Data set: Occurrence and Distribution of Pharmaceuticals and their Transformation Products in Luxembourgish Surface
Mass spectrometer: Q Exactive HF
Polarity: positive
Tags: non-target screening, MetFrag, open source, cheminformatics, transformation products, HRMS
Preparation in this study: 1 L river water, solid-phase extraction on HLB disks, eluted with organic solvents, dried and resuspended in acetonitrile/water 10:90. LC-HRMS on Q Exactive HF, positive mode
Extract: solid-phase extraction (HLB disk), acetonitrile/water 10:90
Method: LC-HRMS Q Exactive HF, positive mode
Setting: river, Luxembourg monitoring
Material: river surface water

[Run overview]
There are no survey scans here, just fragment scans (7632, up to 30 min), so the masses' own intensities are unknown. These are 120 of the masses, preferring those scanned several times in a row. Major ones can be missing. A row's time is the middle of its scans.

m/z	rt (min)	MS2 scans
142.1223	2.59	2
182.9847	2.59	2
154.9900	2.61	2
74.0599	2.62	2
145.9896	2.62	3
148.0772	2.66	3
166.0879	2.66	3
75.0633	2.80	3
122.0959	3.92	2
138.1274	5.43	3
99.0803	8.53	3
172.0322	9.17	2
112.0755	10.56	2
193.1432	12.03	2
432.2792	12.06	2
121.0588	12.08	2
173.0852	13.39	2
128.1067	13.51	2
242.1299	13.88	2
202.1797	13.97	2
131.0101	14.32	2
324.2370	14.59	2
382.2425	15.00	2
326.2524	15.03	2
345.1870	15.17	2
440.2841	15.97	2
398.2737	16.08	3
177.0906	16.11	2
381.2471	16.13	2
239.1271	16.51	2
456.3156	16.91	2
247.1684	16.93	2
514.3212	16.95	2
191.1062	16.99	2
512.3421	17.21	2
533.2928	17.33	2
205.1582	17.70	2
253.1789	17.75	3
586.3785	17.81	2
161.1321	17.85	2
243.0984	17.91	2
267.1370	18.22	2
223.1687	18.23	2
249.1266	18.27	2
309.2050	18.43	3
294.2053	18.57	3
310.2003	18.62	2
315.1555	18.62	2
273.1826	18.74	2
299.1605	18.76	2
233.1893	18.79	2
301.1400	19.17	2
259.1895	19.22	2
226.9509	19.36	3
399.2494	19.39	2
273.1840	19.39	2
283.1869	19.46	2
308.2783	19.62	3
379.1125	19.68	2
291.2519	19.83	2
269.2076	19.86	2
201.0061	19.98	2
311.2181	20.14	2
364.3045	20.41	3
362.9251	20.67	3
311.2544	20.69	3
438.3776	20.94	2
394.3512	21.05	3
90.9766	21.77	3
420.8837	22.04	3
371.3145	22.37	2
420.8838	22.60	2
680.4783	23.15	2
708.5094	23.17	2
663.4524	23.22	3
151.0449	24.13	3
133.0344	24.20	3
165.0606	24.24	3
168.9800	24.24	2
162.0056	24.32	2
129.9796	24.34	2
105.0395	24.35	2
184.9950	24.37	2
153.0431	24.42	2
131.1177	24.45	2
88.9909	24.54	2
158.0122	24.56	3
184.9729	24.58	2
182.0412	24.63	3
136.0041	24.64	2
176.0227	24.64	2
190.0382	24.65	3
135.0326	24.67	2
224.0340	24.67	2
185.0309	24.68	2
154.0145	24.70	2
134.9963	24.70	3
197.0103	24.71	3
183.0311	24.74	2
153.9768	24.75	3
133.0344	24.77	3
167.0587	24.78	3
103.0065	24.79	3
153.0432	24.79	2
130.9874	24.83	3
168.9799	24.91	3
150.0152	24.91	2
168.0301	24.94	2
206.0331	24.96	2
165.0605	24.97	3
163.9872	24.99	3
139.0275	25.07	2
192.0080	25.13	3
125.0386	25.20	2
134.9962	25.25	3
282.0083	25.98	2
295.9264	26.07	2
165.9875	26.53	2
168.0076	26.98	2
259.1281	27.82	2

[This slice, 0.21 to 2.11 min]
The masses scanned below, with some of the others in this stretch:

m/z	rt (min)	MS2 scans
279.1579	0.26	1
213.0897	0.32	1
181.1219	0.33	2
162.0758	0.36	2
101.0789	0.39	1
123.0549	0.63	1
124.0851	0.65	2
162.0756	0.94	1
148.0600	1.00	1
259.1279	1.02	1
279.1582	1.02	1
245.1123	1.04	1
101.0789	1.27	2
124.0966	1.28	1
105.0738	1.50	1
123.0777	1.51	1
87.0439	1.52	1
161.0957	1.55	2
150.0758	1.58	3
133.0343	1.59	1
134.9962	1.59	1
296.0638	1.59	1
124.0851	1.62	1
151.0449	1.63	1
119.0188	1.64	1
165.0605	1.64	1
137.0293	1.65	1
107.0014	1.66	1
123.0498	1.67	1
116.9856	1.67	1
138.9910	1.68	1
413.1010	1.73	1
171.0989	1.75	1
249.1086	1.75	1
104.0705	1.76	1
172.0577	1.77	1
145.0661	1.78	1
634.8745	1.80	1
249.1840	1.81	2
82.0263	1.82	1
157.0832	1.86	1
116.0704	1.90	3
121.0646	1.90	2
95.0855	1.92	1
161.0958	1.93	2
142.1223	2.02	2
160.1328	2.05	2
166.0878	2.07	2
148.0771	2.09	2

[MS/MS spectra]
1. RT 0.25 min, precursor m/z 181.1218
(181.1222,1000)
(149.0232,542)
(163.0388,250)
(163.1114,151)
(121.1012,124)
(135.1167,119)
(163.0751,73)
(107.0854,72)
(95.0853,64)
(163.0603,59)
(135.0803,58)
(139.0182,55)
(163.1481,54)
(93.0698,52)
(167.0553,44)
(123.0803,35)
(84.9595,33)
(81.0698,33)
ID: Composition C11H17O2+; not identified further.

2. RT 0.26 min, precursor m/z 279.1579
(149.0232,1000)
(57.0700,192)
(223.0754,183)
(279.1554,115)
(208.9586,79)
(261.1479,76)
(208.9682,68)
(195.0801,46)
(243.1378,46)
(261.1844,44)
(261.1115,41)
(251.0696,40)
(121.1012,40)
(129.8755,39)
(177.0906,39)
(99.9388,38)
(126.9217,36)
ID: Likely formula C16H22O4 ([M+H]+, ion C16H23O4+). Class: Benzene and substituted derivatives.
Assigned peaks: 57.0700 = C4H9+ | 149.0232 = C8H5O3+ | 195.0801 = C14H11O+ | 243.1378 = C16H19O2+ (loss of 2 H2O) | 261.1479 = C16H21O3+ (loss of H2O)

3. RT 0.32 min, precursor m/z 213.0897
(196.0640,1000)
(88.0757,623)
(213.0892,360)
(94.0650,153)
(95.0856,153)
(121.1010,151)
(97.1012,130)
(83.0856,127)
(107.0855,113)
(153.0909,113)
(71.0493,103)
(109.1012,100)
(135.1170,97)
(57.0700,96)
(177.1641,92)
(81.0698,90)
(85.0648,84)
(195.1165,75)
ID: Mass differences fit NH3 to 196.0640. By mass alone: 135.1170 C10H15+, 121.1010 C9H13+, 109.1012 C8H13+, 107.0855 C8H11+, 95.0856 C7H11+, 94.0650 C6H8N+, 88.0757 C4H10NO+, 83.0856 C6H11+, 81.0698 C6H9+, 71.0493 C4H7O+, 57.0700 C4H9+.

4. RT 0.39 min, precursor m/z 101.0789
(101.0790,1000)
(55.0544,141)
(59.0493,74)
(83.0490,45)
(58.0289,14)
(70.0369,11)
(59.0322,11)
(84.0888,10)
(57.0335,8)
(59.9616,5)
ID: Unknown.

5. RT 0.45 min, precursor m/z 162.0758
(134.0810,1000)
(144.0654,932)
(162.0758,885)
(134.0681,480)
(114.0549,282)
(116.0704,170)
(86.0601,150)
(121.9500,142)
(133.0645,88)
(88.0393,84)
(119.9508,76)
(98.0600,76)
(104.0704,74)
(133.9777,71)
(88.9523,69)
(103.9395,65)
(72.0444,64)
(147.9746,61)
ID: Likely formula C6H11NO4 ([M+H]+, ion C6H12NO4+).
Assigned peaks: 72.0444 = C3H6NO+ (loss of C3H6O3) | 86.0601 = C4H8NO+ (loss of C2H4O3) | 88.0393 = C3H6NO2+ (loss of C3H6O2) | 98.0600 = C5H8NO+ (loss of CH2O2 + H2O) | 104.0704 = C4H10NO2+ (loss of C2H2O2) | 114.0549 = C5H8NO2+ (loss of CH4O2) | 116.0704 = C5H10NO2+ (loss of CH2O2) | 134.0810 = C5H12NO3+ (loss of CO) | 144.0654 = C6H10NO3+ (loss of H2O) | 162.0758 = C6H12NO4+ precursor

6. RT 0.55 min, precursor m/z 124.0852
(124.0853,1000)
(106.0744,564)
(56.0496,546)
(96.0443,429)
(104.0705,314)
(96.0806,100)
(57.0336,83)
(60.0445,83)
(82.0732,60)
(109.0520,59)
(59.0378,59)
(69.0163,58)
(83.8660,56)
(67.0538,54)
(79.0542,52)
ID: Mass differences fit H2O to 106.0744. By mass alone: 96.0806 C6H10N+, 79.0542 C6H7+, 67.0538 C5H7+, 56.0496 C3H6N+.

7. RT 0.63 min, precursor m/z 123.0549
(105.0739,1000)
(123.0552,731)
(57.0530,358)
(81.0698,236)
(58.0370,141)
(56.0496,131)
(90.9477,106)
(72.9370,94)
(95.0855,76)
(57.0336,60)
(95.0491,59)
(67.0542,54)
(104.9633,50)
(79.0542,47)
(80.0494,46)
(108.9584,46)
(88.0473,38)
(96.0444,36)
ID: Tentative composition C6H7N2O+. This spectrum alone may not be enough to confirm it.

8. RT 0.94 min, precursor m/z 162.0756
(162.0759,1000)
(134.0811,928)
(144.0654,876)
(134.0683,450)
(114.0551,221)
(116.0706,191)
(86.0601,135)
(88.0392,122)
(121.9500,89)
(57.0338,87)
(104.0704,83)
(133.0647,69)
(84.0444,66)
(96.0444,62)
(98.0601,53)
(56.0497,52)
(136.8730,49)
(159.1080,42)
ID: Likely formula C6H11NO4 ([M+H]+, ion C6H12NO4+).
Assigned peaks: 56.0497 = C3H6N+ | 57.0338 = C3H5O+ | 84.0444 = C4H6NO+ (loss of C2H6O3) | 86.0601 = C4H8NO+ (loss of C2H4O3) | 88.0392 = C3H6NO2+ (loss of C3H6O2) | 96.0444 = C5H6NO+ | 98.0601 = C5H8NO+ (loss of CH2O2 + H2O) | 104.0704 = C4H10NO2+ (loss of C2H2O2) | 114.0551 = C5H8NO2+ (loss of CH4O2) | 116.0706 = C5H10NO2+ (loss of CH2O2) | 134.0811 = C5H12NO3+ (loss of CO) | 144.0654 = C6H10NO3+ (loss of H2O) | 162.0759 = C6H12NO4+ precursor

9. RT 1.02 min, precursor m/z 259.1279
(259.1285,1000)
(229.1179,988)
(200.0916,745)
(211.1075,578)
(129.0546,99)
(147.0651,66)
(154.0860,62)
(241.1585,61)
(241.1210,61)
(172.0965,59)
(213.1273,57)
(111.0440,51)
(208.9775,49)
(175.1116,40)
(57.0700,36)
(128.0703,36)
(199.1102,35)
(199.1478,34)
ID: Tentative composition C11H19N2O5+.
Assigned peaks: 111.0440 = C6H7O2+ | 129.0546 = C6H9O3+ | 147.0651 = C6H11O4+ | 154.0860 = C8H12NO2+ | 172.0965 = C8H14NO3+ (loss of C3H5NO2) | 200.0916 = C9H14NO4+ (loss of C2H5NO) | 211.1075 = C10H15N2O3+ (loss of CH4O2) | 229.1179 = C10H17N2O4+ (loss of CH2O) | 259.1285 = C11H19N2O5+ precursor

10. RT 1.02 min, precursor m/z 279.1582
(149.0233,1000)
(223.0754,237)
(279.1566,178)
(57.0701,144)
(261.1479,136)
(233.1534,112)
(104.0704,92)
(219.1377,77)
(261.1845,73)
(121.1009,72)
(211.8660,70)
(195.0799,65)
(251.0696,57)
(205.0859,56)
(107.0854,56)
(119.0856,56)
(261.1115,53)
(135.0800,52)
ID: [M+H]+ of C16H22O4; a weak lead is Dibutyl phthalate, CCCCOC(=O)c1ccccc1C(=O)OCCCC or something close to it. Class: Benzene and substituted derivatives.
Candidates for C16H22O4 [M+H]+, with the chance of each: Dibutyl phthalate, CCCCOC(=O)c1ccccc1C(=O)OCCCC 0.26 | Butyl isobutyl phthalate, CCCCOC(=O)c1ccccc1C(=O)OCC(C)C 0.20 | Octyl hydrogen phthalate, CCCCCCCCOC(=O)c1ccccc1C(=O)O 0.03 | something else 0.51
Assigned peaks: 57.0701 = C4H9+ | 107.0854 = C8H11+ | 119.0856 = C9H11+ | 121.1009 = C9H13+ | 135.0800 = C9H11O+ | 149.0233 = C8H5O3+ | 195.0799 = C14H11O+ | 205.0859 = C12H13O3+ (loss of C4H10O) | 219.1377 = C14H19O2+ (loss of C2H4O2) | 233.1534 = C15H21O2+ (loss of CH2O2) | 261.1479 = C16H21O3+ (loss of H2O) | 279.1566 = C16H23O4+ precursor

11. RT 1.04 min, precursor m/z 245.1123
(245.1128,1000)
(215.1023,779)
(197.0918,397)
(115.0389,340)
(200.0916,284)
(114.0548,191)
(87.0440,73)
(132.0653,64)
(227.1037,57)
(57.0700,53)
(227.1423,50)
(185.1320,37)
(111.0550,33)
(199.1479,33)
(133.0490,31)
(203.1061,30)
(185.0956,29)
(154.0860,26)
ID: Tentative composition C10H17N2O5+. This spectrum alone may not be enough to confirm it.
Candidates for C10H16N2O5 [M+H]+, with the chance of each: Palythine, COC1=C(NCC(=O)O)CC(O)(CO)CC1=N 0.39 | something else 0.61
Assigned peaks: 57.0700 = C4H9+ | 87.0440 = C4H7O2+ | 111.0550 = C5H7N2O+ | 114.0548 = C5H8NO2+ | 115.0389 = C5H7O3+ | 132.0653 = C5H10NO3+ | 133.0490 = C5H9O4+ | 197.0918 = C9H13N2O3+ (loss of CH4O2) | 200.0916 = C9H14NO4+ (loss of CH3NO) | 215.1023 = C9H15N2O4+ (loss of CH2O) | 227.1037 = C10H15N2O4+ (loss of H2O) | 245.1128 = C10H17N2O5+ precursor

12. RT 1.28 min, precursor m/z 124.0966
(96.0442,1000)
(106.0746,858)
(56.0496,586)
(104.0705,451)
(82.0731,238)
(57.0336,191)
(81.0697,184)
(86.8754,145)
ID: No annotation.

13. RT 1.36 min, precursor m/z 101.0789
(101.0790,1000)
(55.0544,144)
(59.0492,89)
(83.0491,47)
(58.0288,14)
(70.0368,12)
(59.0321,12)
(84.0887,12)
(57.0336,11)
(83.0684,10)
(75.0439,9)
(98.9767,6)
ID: Unknown.

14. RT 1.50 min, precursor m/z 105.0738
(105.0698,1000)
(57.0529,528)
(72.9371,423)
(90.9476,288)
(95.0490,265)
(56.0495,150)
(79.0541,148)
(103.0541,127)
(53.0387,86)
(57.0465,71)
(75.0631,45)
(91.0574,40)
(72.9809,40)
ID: Tentative composition C4H10NO2+. What was isolated is the M+1 isotope of that ion.

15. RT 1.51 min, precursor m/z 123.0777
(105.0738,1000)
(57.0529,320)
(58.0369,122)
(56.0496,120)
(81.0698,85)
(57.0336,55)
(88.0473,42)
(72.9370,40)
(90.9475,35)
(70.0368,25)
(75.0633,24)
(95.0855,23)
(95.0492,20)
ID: By mass alone: 81.0698 C6H9+, 57.0336 C3H5O+, 56.0496 C3H6N+.

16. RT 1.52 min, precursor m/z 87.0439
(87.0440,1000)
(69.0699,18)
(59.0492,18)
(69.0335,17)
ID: Likely formula C4H6O2 ([M+H]+, ion C4H7O2+). A better scan would help confirm this.
Candidates for C4H6O2 [M+H]+, with the chance of each: gamma-Butyrolactone, O=C1CCCO1 0.29 | CC(=O)C(C)=O 0.06 | Crotonic acid, CC=CC(=O)O 0.05 | something else 0.60
Assigned peaks: 59.0492 = C3H7O+ (loss of CO) | 69.0335 = C4H5O+ (loss of H2O) | 87.0440 = C4H7O2+ precursor

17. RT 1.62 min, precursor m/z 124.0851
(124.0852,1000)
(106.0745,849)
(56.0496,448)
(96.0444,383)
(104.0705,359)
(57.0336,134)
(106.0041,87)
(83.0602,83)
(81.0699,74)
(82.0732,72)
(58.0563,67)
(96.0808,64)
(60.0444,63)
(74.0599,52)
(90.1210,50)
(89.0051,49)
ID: Mass differences fit H2O to 106.0745. By mass alone: 96.0808 C6H10N+, 83.0602 C4H7N2+, 81.0699 C6H9+, 56.0496 C3H6N+.

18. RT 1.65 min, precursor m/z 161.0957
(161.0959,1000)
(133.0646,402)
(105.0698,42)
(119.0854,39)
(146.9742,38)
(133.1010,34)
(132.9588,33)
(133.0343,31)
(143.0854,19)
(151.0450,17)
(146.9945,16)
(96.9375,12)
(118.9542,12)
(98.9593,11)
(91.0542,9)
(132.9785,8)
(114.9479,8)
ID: Composition C11H13O+; not identified further.
Assigned peaks: 105.0698 = C8H9+ (loss of C3H4O) | 119.0854 = C9H11+ (loss of C2H2O) | 133.0646 = C9H9O+ (loss of C2H4) | 133.1010 = C10H13+ (loss of CO) | 143.0854 = C11H11+ (loss of H2O) | 161.0959 = C11H13O+ precursor

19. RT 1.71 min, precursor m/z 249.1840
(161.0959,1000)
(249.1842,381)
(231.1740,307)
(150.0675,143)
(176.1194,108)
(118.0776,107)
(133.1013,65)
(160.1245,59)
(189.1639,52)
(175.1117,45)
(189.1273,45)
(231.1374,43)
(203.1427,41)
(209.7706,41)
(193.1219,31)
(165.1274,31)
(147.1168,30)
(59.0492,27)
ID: Tentative composition C16H25O2+.
Assigned peaks: 118.0776 = C9H10+• | 133.1013 = C10H13+ | 150.0675 = C9H10O2+• | 161.0959 = C11H13O+ (loss of C5H12O) | 175.1117 = C12H15O+ (loss of C4H10O) | 176.1194 = C12H16O+• | 189.1273 = C13H17O+ (loss of C3H8O) | 189.1639 = C14H21+ (loss of C2H4O2) | 203.1427 = C14H19O+ (loss of C2H6O) | 231.1740 = C16H23O+ (loss of H2O) | 249.1842 = C16H25O2+ precursor

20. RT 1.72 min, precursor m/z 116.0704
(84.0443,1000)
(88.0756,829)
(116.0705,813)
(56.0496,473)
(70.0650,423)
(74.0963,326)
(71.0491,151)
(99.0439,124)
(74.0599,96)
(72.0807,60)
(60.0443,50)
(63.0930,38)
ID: Likely formula C5H9NO2 ([M+H]+, ion C5H10NO2+).
Assigned peaks: 56.0496 = C3H6N+ (loss of C2H4O2) | 60.0443 = C2H6NO+ (loss of C3H4O) | 70.0650 = C4H8N+ (loss of CH2O2) | 71.0491 = C4H7O+ (loss of CH3NO) | 72.0807 = C4H10N+ (loss of CO2) | 74.0599 = C3H8NO+ (loss of C2H2O) | 84.0443 = C4H6NO+ (loss of CH4O) | 88.0756 = C4H10NO+ (loss of CO) | 99.0439 = C5H7O2+ (loss of NH3) | 116.0705 = C5H10NO2+ precursor

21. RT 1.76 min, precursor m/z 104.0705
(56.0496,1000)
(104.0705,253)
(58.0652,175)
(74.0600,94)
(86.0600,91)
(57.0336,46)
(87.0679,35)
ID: Composition C4H10NO2+; not identified further.
Assigned peaks: 56.0496 = C3H6N+ (loss of CH4O2) | 57.0336 = C3H5O+ (loss of CH5NO) | 58.0652 = C3H8N+ (loss of CH2O2) | 74.0600 = C3H8NO+ (loss of CH2O) | 86.0600 = C4H8NO+ (loss of H2O) | 104.0705 = C4H10NO2+ precursor

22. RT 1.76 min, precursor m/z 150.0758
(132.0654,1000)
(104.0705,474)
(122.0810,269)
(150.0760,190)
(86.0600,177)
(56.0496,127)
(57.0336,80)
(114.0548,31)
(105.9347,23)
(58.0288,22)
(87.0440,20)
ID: Likely formula C5H11NO4 ([M+H]+, ion C5H12NO4+).
Candidates for C5H11NO4 [M+H]+, with the chance of each: N-[1,3-dihydroxy-2-(hydroxymethyl)propan-2-yl]formamide, O=CNC(CO)(CO)CO 0.24 | N-(2,3,4-trihydroxybutyl)formamide, O=CNCC(O)C(O)CO 0.06 | something else 0.70
Assigned peaks: 56.0496 = C3H6N+ (loss of C2H6O4) | 57.0336 = C3H5O+ (loss of C2H7NO3) | 86.0600 = C4H8NO+ (loss of CH2O2 + H2O) | 104.0705 = C4H10NO2+ (loss of CH2O2) | 122.0810 = C4H12NO3+ (loss of CO) | 132.0654 = C5H10NO3+ (loss of H2O) | 150.0760 = C5H12NO4+ precursor

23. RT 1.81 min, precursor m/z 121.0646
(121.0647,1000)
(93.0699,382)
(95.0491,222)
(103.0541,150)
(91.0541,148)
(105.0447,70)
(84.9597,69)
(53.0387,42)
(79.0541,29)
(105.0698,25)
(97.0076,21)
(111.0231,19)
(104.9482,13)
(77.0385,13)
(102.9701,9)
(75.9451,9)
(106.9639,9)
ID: Composition C8H9O+; not identified further.
Assigned peaks: 53.0387 = C4H5+ (loss of C4H4O) | 79.0541 = C6H7+ (loss of C2H2O) | 91.0541 = C7H7+ (loss of CH2O) | 93.0699 = C7H9+ (loss of CO) | 95.0491 = C6H7O+ (loss of C2H2) | 103.0541 = C8H7+ (loss of H2O) | 121.0647 = C8H9O+ precursor

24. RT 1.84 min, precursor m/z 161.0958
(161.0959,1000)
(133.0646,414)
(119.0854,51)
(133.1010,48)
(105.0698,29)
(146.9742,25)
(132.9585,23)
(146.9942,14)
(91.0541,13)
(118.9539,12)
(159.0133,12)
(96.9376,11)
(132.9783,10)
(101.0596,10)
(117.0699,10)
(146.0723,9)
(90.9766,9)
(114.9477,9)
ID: Composition C11H13O+; not identified further.
Assigned peaks: 105.0698 = C8H9+ (loss of C3H4O) | 119.0854 = C9H11+ (loss of C2H2O) | 133.0646 = C9H9O+ (loss of C2H4) | 133.1010 = C10H13+ (loss of CO) | 161.0959 = C11H13O+ precursor

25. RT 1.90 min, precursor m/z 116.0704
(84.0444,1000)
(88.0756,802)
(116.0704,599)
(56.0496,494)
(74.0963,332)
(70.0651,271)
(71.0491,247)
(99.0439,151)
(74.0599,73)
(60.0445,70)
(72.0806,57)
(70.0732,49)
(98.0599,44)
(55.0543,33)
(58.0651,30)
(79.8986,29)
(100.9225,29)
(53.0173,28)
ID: Composition C5H10NO2+; not identified further.
Assigned peaks: 56.0496 = C3H6N+ (loss of C2H4O2) | 60.0445 = C2H6NO+ (loss of C3H4O) | 70.0651 = C4H8N+ (loss of CH2O2) | 71.0491 = C4H7O+ (loss of CH3NO) | 72.0806 = C4H10N+ (loss of CO2) | 74.0599 = C3H8NO+ (loss of C2H2O) | 84.0444 = C4H6NO+ (loss of CH4O) | 88.0756 = C4H10NO+ (loss of CO) | 98.0599 = C5H8NO+ (loss of H2O) | 99.0439 = C5H7O2+ (loss of NH3) | 116.0704 = C5H10NO2+ precursor

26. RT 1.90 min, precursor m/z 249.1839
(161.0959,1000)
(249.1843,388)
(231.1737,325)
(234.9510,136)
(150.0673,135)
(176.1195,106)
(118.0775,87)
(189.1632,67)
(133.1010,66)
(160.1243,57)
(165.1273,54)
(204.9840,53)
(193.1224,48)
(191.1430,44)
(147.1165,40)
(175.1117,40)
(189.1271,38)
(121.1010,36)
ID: Tentative composition C16H25O2+.
Assigned peaks: 133.1010 = C10H13+ | 147.1165 = C11H15+ | 150.0673 = C9H10O2+• | 161.0959 = C11H13O+ (loss of C5H12O) | 165.1273 = C11H17O+ (loss of C5H8O) | 176.1195 = C12H16O+• | 189.1632 = C14H21+ (loss of C2H4O2) | 191.1430 = C13H19O+ (loss of C3H6O) | 193.1224 = C12H17O2+ (loss of C4H8) | 231.1737 = C16H23O+ (loss of H2O) | 249.1843 = C16H25O2+ precursor

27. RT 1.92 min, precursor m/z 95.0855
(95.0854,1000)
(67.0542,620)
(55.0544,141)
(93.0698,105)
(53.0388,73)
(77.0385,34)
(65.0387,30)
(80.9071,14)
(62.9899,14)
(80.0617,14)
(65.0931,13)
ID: Composition C7H11+; not identified further.
Candidates for C7H12O [M+H-H2O]+, with the chance of each: 2E,4Z-Heptadien-1-ol, CCC=CC=CCO 0.11 | something else 0.89
Assigned peaks: 53.0388 = C4H5+ (loss of C3H6) | 55.0544 = C4H7+ (loss of C3H4) | 65.0387 = C5H5+ (loss of C2H6) | 67.0542 = C5H7+ (loss of C2H4) | 95.0854 = C7H11+ precursor

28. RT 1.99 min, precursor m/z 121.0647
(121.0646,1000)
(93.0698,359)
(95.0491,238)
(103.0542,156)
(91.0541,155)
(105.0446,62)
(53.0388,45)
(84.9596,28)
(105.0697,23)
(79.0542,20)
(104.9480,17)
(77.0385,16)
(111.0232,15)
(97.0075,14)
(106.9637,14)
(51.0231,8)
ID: Composition C8H9O+; not identified further.
Assigned peaks: 53.0388 = C4H5+ (loss of C4H4O) | 77.0385 = C6H5+ (loss of C2H4O) | 79.0542 = C6H7+ (loss of C2H2O) | 91.0541 = C7H7+ (loss of CH2O) | 93.0698 = C7H9+ (loss of CO) | 95.0491 = C6H7O+ (loss of C2H2) | 103.0542 = C8H7+ (loss of H2O) | 121.0646 = C8H9O+ precursor

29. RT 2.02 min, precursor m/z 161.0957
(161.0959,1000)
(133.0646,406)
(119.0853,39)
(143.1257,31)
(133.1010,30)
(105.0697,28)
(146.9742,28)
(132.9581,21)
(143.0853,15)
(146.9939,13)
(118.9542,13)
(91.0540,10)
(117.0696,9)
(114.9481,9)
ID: Composition C11H13O+; not identified further.
Assigned peaks: 105.0697 = C8H9+ (loss of C3H4O) | 119.0853 = C9H11+ (loss of C2H2O) | 133.0646 = C9H9O+ (loss of C2H4) | 133.1010 = C10H13+ (loss of CO) | 161.0959 = C11H13O+ precursor

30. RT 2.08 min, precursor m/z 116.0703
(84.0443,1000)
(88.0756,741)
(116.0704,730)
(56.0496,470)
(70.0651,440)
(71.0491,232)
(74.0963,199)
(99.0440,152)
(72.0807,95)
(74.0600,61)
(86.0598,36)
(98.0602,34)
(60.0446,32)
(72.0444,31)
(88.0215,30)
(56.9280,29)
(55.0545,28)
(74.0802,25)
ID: Likely formula C5H9NO2 ([M+H]+, ion C5H10NO2+).
Assigned peaks: 56.0496 = C3H6N+ (loss of C2H4O2) | 70.0651 = C4H8N+ (loss of CH2O2) | 71.0491 = C4H7O+ (loss of CH3NO) | 72.0807 = C4H10N+ (loss of CO2) | 74.0600 = C3H8NO+ (loss of C2H2O) | 84.0443 = C4H6NO+ (loss of CH4O) | 88.0756 = C4H10NO+ (loss of CO) | 99.0440 = C5H7O2+ (loss of NH3) | 116.0704 = C5H10NO2+ precursor

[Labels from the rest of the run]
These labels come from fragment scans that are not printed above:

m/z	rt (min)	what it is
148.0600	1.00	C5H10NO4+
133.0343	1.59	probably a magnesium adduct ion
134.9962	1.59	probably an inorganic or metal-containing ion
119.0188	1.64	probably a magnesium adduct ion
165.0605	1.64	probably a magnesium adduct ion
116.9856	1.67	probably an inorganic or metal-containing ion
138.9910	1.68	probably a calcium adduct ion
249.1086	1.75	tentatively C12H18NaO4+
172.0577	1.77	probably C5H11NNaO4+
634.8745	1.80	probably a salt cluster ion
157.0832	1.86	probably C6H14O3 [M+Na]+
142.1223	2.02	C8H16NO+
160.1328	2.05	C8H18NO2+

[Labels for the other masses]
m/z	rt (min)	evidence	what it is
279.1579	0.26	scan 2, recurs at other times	probably C16H22O4 [M+H]+ (perhaps background, or a peak's tail)
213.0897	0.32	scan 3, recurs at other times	unlabelled (perhaps background, or a peak's tail)
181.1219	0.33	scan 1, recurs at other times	probably C11H17O2+ (perhaps background, or a peak's tail)
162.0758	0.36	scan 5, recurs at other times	probably C6H11NO4 [M+H]+ (perhaps background, or a peak's tail)
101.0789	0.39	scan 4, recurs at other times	unlabelled (perhaps background, or a peak's tail)
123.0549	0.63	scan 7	tentatively C6H7N2O+
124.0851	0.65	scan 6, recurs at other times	unlabelled (perhaps background, or a peak's tail)
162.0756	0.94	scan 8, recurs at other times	probably C6H11NO4 [M+H]+ (perhaps background, or a peak's tail)
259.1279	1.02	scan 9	tentatively C11H19N2O5+
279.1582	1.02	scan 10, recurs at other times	tentatively Dibutyl phthalate or an isomer, C16H22O4 [M+H]+, usually a lab contaminant (perhaps background, or a peak's tail)
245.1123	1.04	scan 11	tentatively C10H17N2O5+
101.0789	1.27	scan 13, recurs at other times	unlabelled (perhaps background, or a peak's tail)
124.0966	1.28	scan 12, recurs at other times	unlabelled (perhaps background, or a peak's tail)
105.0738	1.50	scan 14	perhaps an isotope peak of C4H10NO2+
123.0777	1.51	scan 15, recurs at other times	unlabelled (perhaps background, or a peak's tail)
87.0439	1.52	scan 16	probably C4H6O2 [M+H]+
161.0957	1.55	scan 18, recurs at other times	C11H13O+ (perhaps background, or a peak's tail)
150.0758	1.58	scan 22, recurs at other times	probably C5H11NO4 [M+H]+ (perhaps background, or a peak's tail)
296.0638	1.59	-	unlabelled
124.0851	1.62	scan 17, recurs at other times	unlabelled (perhaps background, or a peak's tail)
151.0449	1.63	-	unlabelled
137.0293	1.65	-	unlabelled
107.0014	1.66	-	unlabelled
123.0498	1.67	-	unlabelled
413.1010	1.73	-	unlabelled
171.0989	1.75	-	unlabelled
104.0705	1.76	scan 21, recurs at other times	C4H10NO2+ (perhaps background, or a peak's tail)
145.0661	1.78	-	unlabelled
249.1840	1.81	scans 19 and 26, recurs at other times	tentatively C16H25O2+ (perhaps background, or a peak's tail)
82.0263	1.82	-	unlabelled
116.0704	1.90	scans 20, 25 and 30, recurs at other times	probably C5H9NO2 [M+H]+ (perhaps background, or a peak's tail)
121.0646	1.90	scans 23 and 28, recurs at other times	C8H9O+ (perhaps background, or a peak's tail)
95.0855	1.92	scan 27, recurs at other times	C7H11+ (perhaps background, or a peak's tail)
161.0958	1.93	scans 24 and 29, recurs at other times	C11H13O+ (perhaps background, or a peak's tail)
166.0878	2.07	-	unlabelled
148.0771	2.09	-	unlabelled